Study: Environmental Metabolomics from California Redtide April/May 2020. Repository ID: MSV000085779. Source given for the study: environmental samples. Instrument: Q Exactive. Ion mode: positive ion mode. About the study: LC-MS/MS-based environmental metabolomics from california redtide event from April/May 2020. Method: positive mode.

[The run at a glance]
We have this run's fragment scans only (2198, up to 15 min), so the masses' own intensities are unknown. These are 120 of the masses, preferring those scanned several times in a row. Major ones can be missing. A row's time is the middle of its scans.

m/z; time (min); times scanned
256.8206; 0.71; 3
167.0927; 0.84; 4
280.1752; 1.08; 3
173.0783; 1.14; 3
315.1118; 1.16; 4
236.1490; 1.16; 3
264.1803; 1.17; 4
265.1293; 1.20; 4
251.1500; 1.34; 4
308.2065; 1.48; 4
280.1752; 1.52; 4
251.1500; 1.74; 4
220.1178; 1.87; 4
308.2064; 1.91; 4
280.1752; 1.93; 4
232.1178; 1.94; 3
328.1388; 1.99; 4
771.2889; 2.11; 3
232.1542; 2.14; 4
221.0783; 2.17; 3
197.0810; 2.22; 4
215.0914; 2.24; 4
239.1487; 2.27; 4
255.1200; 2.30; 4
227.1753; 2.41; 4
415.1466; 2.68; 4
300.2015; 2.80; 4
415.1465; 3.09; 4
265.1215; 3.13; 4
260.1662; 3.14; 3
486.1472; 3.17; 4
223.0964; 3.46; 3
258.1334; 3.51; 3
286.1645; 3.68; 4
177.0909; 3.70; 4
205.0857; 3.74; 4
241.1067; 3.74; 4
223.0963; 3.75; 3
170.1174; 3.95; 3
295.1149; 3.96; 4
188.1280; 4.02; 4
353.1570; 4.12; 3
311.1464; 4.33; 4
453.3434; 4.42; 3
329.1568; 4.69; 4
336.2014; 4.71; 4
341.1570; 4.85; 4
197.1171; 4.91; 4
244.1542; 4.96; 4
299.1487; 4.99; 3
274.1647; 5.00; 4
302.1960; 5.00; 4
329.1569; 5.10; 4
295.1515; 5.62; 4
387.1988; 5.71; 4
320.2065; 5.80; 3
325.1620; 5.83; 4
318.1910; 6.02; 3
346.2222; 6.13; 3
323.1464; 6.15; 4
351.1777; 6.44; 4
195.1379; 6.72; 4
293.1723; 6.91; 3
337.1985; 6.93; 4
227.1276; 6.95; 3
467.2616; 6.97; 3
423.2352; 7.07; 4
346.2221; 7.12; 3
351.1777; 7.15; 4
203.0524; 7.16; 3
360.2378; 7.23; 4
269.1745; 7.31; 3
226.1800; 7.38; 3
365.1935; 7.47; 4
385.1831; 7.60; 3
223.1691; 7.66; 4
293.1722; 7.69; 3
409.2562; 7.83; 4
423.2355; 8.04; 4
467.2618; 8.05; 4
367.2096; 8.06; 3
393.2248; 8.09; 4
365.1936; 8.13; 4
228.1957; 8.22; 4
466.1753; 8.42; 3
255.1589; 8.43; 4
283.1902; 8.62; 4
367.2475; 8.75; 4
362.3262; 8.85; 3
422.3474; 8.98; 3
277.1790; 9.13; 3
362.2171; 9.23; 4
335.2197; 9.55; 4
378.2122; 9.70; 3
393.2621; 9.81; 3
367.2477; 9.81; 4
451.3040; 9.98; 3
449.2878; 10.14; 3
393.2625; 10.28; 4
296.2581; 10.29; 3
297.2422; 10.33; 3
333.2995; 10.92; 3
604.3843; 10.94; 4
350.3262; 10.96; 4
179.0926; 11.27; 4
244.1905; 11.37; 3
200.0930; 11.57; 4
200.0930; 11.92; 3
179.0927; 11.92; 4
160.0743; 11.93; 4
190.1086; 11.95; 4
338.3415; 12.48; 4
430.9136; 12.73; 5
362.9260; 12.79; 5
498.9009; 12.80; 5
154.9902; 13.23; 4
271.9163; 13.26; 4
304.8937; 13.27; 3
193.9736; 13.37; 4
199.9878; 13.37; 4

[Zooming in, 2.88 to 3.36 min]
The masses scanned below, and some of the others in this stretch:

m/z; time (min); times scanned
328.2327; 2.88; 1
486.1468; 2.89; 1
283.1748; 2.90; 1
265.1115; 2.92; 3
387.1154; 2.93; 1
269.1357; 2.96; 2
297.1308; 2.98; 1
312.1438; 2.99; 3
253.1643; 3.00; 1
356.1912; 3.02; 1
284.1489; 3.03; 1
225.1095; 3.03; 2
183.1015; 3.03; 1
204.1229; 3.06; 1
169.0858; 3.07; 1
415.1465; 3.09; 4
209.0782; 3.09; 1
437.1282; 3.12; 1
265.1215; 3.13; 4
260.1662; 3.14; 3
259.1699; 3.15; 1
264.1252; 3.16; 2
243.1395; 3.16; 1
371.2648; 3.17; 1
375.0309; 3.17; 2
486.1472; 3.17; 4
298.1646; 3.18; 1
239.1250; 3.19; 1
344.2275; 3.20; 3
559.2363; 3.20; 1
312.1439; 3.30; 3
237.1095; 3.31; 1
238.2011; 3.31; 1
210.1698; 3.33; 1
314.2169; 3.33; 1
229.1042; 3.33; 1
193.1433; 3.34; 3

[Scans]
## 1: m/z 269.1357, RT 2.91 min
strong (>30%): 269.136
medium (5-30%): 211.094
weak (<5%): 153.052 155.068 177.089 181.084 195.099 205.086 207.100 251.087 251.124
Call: Ion C12H22NaO5+, likely [M+Na]+ of C12H22O5; structure open.
Peaks:
  269.136 C12H22NaO5+ precursor
  211.094 C9H16NaO4+ (C3H6O lost)
  207.100 C10H16NaO3+ (C2H6O2 lost)
  195.099 C9H16NaO3+ (C3H6O2 lost)
  181.084 C8H14NaO3+ (C4H8O2 lost)
  177.089 C9H14NaO2+ (C3H8O3 lost)
  153.052 C6H10NaO3+ (C6H12O2 lost)

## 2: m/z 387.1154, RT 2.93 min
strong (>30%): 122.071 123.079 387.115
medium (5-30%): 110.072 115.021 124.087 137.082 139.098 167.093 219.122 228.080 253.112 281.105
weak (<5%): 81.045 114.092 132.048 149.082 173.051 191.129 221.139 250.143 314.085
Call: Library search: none. Ranked ion formulas (unconfirmed): C15H23N4O4S2+ 0.22. Fragments with one fitting formula: 167.093 C7H11N4O+, 139.098 C6H11N4+, 137.082 C6H9N4+, 124.087 C6H10N3+, 122.071 C6H8N3+, 114.092 C6H12NO+, 110.072 C5H8N3+, 81.045 C4H5N2+. Commonly read as 110.072 (histidine immonium), though other structures fit.

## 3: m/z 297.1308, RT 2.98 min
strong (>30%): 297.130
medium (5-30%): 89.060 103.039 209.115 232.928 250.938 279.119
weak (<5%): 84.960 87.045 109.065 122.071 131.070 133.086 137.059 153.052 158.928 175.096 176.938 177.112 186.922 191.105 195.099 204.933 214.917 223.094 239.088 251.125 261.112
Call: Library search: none. No formula scored well. Fragments with one fitting formula: 133.086 C6H13O3+, 122.071 C6H8N3+, 109.065 C7H9O+, 103.039 C4H7O3+, 89.060 C4H9O2+, 87.045 C4H7O2+. Commonly read as 133.086 (polyethylene glycol unit), 89.060 (polyethylene glycol unit), though other structures fit.

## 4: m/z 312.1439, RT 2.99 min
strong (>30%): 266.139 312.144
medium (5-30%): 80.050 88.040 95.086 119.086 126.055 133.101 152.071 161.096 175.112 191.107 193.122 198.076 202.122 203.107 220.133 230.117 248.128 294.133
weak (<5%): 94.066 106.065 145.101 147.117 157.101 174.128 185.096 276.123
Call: [M+H]+ of 3-Pyrrolidineacetic acid, 2-carboxy-4-[(1Z,3E,5R)-5-carboxy-1-methyl-1,3-hexadien-1-yl]-, (2S,3S,4S)- (C15H21NO6); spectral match. CC(=CC=CC(C)C(=O)O)C1CNC(C(=O)O)C1CC(=O)O.
Peaks:
  312.144 C15H22NO6+ precursor
  276.123 C15H18NO4+ (2 H2O lost)
  266.139 C14H20NO4+ (CH2O2 lost)
  248.128 C14H18NO3+ (CH2O2 + H2O lost)
  230.117 C14H16NO2+
  220.133 C13H18NO2+ (C2H4O4 lost)
  203.107 C13H15O2+ (C2H7NO4 lost)
  202.122 C13H16NO+ (C2H6O5 lost)
  198.076 C9H12NO4+ (C6H10O2 lost)
  193.122 C12H17O2+ (C3H5NO4 lost)
  191.107 C12H15O2+ (C3H7NO4 lost)
  185.096 C13H13O+
  175.112 C12H15O+ (C3H7NO5 lost)
  174.128 C12H16N+ (C3H6O6 lost)
  161.096 C11H13O+ (C4H9NO5 lost)
  157.101 C12H13+ (C3H9NO6 lost)
  152.071 C8H10NO2+ (C7H12O4 lost)
  147.117 C11H15+ (C4H7NO6 lost)
  145.101 C11H13+ (C4H9NO6 lost)
  133.101 C10H13+ (C5H9NO6 lost)
  126.055 C6H8NO2+ (C9H14O4 lost)
  119.086 C9H11+ (C6H11NO6 lost)
  106.065 C7H8N+
  95.086 C7H11+
  94.066 C6H8N+
  88.040 C3H6NO2+
  80.050 C5H6N+

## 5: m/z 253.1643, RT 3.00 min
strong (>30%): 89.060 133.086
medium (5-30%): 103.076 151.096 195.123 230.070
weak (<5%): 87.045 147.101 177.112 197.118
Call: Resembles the [M+H]+ spectrum of Tetraethyleneglycol monobutyl ether (CCCCOCCOCCOCCOCCO, m/z 251.1853); the precursor differs by +O -CH2. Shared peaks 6, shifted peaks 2. So [M+H]+ of C11H24O6. The scaffold is a hypothesis.
Peaks:
  195.123 C8H19O5+ (C3H6O lost)
  177.112 C8H17O4+ (C3H8O2 lost)
  151.096 C6H15O4+ (C5H10O2 lost)
  147.101 C7H15O3+ (C4H10O3 lost)
  133.086 C6H13O3+ (C5H12O3 lost)
  103.076 C5H11O2+ (C6H14O4 lost)
  89.060 C4H9O2+ (C7H16O4 lost)
  87.045 C4H7O2+

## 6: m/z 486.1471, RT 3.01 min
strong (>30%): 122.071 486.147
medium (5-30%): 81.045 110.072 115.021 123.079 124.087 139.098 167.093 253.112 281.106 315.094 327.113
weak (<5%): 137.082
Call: Formula C20H20FN9O3S ([M+H]+), rings plus double bonds: 15. No structure assigned.
Peaks:
  486.147 C20H21FN9O3S+ precursor
  253.112 C11H17N4OS+
  167.093 C7H11N4O+
  139.098 C6H11N4+
  137.082 C6H9N4+
  124.087 C6H10N3+
  122.071 C6H8N3+
  115.021 C5H7OS+

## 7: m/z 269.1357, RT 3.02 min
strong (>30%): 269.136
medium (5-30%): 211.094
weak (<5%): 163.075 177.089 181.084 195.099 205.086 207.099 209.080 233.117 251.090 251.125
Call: Ion C12H22NaO5+, likely [M+Na]+ of C12H22O5; structure open. Likely class: Organooxygen compounds.
Peaks:
  269.136 C12H22NaO5+ precursor
  211.094 C9H16NaO4+ (C3H6O lost)
  207.099 C10H16NaO3+ (C2H6O2 lost)
  195.099 C9H16NaO3+ (C3H6O2 lost)
  181.084 C8H14NaO3+ (C4H8O2 lost)
  177.089 C9H14NaO2+ (C3H8O3 lost)
  163.075 C10H11O2+

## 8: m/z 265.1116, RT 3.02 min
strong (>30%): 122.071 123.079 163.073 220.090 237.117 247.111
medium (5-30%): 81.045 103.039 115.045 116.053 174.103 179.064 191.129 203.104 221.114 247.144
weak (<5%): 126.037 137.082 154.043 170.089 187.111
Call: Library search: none. No formula scored well. Losses from the precursor: CO to 237.117, CH3NO to 220.090. Fragments with one fitting formula: 174.103 C10H12N3+, 122.071 C6H8N3+, 103.039 C4H7O3+, 81.045 C4H5N2+.

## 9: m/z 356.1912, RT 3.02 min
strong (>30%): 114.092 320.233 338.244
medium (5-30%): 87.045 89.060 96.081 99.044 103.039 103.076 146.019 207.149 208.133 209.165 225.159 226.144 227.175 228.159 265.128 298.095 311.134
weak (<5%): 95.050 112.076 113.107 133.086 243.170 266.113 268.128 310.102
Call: Tentative composition C14H30NO9+. This spectrum alone may not be enough to confirm it.

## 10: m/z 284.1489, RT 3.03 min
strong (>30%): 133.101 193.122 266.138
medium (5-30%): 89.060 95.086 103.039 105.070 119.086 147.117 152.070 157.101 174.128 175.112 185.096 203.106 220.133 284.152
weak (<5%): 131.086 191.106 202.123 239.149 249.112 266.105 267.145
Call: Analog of 3-Pyrrolidineacetic acid, 2-carboxy-4-[(1Z,3E,5R)-5-carboxy-1-methyl-1,3-hexadien-1-yl]-, (2S,3S,4S)- (CC(=CC=CC(C)C(=O)O)C1CNC(C(=O)O)C1CC(=O)O); mass difference -27.9949, -CO. (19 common, 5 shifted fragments) Likely C14H21NO5, observed as [M+H]+. The formula is firmer than the structure.
Peaks:
  284.152 C14H22NO5+ precursor
  266.138 C14H20NO4+ (H2O lost)
  220.133 C13H18NO2+ (CH2O2 + H2O lost)
  203.106 C13H15O2+
  202.123 C13H16NO+
  193.122 C12H17O2+ (C2H5NO3 lost)
  191.106 C12H15O2+ (C2H7NO3 lost)
  185.096 C13H13O+
  175.112 C12H15O+ (C2H7NO4 lost)
  174.128 C12H16N+ (C2H6O5 lost)
  157.101 C12H13+
  152.070 C8H10NO2+ (C6H12O3 lost)
  147.117 C11H15+ (C3H7NO5 lost)
  133.101 C10H13+ (C4H9NO5 lost)
  131.086 C10H11+ (C4H11NO5 lost)
  119.086 C9H11+ (C5H11NO5 lost)
  105.070 C8H9+ (C6H13NO5 lost)
  95.086 C7H11+ (C7H11NO5 lost)

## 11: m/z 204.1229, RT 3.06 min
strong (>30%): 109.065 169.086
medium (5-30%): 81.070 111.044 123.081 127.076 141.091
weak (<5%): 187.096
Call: Composition C9H18NO4+; not identified further.
Peaks:
  169.086 C9H13O3+ (H2O + NH3 lost)
  141.091 C8H13O2+ (CH5NO2 lost)
  127.076 C7H11O2+ (C2H7NO2 lost)
  111.044 C6H7O2+
  109.065 C7H9O+
  81.070 C6H9+ (C3H9NO4 lost)

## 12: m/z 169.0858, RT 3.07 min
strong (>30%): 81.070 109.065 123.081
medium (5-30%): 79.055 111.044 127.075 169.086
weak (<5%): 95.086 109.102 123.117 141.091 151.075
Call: Composition C9H13O3+; not identified further.
Peaks:
  169.086 C9H13O3+ precursor
  141.091 C8H13O2+ (CO lost)
  127.075 C7H11O2+ (C2H2O lost)
  111.044 C6H7O2+ (C3H6O lost)
  109.065 C7H9O+ (C2H4O2 lost)
  81.070 C6H9+ (C3H4O3 lost)
  79.055 C6H7+ (C3H6O3 lost)

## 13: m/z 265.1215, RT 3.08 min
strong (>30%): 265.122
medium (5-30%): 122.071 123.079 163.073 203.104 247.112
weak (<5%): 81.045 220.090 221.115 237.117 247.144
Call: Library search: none. No formula scored well. Losses from the precursor: H2O to 247.112. Fragments with one fitting formula: 122.071 C6H8N3+.

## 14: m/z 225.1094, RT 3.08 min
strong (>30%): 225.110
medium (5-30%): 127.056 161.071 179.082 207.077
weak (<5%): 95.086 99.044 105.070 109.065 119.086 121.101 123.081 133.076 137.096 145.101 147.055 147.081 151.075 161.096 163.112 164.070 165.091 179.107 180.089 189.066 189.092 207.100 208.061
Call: Tentative composition C10H18NaO4+. Another ion of the same compound would help confirm this.

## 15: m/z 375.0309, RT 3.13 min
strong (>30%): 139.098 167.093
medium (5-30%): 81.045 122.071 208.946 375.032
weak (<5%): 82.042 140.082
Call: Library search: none. Ranked ion formulas (unconfirmed): C9H13N4NaO9P+ 0.59; C16H12ClN4O3S+ 0.18. If right, neutral C9H13N4O9P, [M+Na]+. Under C9H13N4NaO9P+: assigned product ions: 208.946 C2H3NaO8P+, 167.093 C7H11N4O+, 139.098 C6H11N4+, 122.071 C6H8N3+, 81.045 C4H5N2+.

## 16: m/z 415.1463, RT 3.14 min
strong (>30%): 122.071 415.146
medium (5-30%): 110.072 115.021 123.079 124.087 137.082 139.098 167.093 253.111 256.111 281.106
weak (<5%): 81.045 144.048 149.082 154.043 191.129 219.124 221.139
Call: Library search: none. No formula scored well. Fragments with one fitting formula: 149.082 C7H9N4+, 139.098 C6H11N4+, 137.082 C6H9N4+, 124.087 C6H10N3+, 122.071 C6H8N3+, 110.072 C5H8N3+, 81.045 C4H5N2+. Commonly read as 110.072 (histidine immonium), though other structures fit.

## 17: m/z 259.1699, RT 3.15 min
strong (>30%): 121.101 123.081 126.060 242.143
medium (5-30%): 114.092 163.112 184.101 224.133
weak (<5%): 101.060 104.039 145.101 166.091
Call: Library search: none. No formula scored well. Losses from the precursor: NH3 to 242.143. Fragments with one fitting formula: 163.112 C11H15O+.

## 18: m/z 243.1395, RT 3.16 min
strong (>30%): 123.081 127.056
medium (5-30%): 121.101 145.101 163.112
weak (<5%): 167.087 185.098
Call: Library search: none. No formula scored well. Fragments with one fitting formula: 163.112 C11H15O+, 145.101 C11H13+.

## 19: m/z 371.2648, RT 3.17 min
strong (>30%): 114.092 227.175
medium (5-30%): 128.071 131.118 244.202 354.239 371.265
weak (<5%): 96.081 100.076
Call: Ion C18H35N4O4+, likely [M+H]+ of C18H34N4O4; structure open.
Peaks:
  371.265 C18H35N4O4+ precursor
  354.239 C18H32N3O4+ (NH3 lost)
  244.202 C12H26N3O2+ (C6H9NO2 lost)
  227.175 C12H23N2O2+ (C6H12N2O2 lost)
  131.118 C6H15N2O+
  128.071 C6H10NO2+
  114.092 C6H12NO+
Chance of each structure for C18H34N4O4 [M+H]+:
  NC(=O)CCCCCNC(=O)CCCCCNC(=O)CCCCC(N)=O (in silico), p=0.22
  other, p=0.78

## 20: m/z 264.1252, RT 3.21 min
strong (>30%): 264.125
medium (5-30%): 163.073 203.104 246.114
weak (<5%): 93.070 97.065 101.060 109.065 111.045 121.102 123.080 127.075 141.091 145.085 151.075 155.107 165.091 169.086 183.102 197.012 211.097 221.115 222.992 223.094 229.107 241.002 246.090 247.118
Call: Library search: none. No formula scored well. Fragments with one fitting formula: 109.065 C7H9O+.

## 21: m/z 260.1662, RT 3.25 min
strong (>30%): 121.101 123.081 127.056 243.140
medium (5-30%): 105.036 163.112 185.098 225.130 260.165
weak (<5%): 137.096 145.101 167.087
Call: Tentative composition C16H22NO2+.
Peaks:
  260.165 C16H22NO2+ precursor
  163.112 C11H15O+ (C5H7NO lost)
  145.101 C11H13+ (C5H9NO2 lost)

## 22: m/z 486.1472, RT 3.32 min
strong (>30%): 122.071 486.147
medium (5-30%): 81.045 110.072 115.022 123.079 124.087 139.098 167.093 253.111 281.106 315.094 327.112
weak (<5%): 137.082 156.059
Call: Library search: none. No formula scored well. Fragments with one fitting formula: 167.093 C7H11N4O+, 139.098 C6H11N4+, 124.087 C6H10N3+, 122.071 C6H8N3+, 110.072 C5H8N3+, 81.045 C4H5N2+.

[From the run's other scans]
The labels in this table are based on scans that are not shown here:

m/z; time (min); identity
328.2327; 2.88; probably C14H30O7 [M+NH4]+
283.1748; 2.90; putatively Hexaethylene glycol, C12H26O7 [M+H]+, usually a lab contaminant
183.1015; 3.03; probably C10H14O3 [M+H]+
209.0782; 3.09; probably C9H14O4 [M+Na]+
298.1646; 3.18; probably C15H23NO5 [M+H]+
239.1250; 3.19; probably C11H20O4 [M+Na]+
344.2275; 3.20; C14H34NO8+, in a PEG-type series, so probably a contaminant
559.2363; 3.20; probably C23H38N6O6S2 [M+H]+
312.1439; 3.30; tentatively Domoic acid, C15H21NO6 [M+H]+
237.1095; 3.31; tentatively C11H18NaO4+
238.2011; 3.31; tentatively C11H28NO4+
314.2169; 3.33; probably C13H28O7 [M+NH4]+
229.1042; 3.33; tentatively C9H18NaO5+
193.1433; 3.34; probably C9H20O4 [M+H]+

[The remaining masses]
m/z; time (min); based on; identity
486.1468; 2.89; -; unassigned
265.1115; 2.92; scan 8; unassigned
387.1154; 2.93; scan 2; unassigned
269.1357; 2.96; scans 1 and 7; probably C12H22O5 [M+Na]+
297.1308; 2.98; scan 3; unassigned
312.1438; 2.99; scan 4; putatively 3-Pyrrolidineacetic acid, 2-carboxy-4-[(1Z,3E,5R)-5-carboxy-1-methyl-1,3-hexadien-1-yl]-, (2S,3S,4S)-, C15H21NO6 [M+H]+
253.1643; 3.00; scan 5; probably C11H24O6 [M+H]+
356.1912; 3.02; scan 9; tentatively C14H30NO9+
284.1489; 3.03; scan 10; probably C14H21NO5 [M+H]+
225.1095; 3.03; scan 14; tentatively C10H18NaO4+
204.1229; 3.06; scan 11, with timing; probably [M+NH4]+ of the molecule that gives 209.0782 (C9H14O4)
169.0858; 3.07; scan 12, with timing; probably [M+H-H2O]+ of the molecule that gives 209.0782 (C9H14O4)
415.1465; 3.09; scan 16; unassigned
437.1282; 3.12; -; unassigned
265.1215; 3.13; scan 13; unassigned
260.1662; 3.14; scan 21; tentatively C16H22NO2+
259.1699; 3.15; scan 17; unassigned
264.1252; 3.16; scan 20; unassigned
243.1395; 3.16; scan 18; unassigned
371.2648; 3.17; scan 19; probably C18H34N4O4 [M+H]+
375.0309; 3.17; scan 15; unassigned
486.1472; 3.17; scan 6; probably C20H20FN9O3S [M+H]+
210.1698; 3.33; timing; probably [M+NH4]+ of the molecule that gives 193.1433 (C9H20O4)

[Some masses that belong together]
- At 3.09 min, 3 masses probably come from one molecule, C9H14O4: 209.0782 [M+Na]+, 204.1229 [M+NH4]+ and 169.0858 [M+H-H2O]+.
- At 3.34 min, 2 masses probably come from one molecule, C9H20O4: 193.1433 [M+H]+ and 210.1698 [M+NH4]+.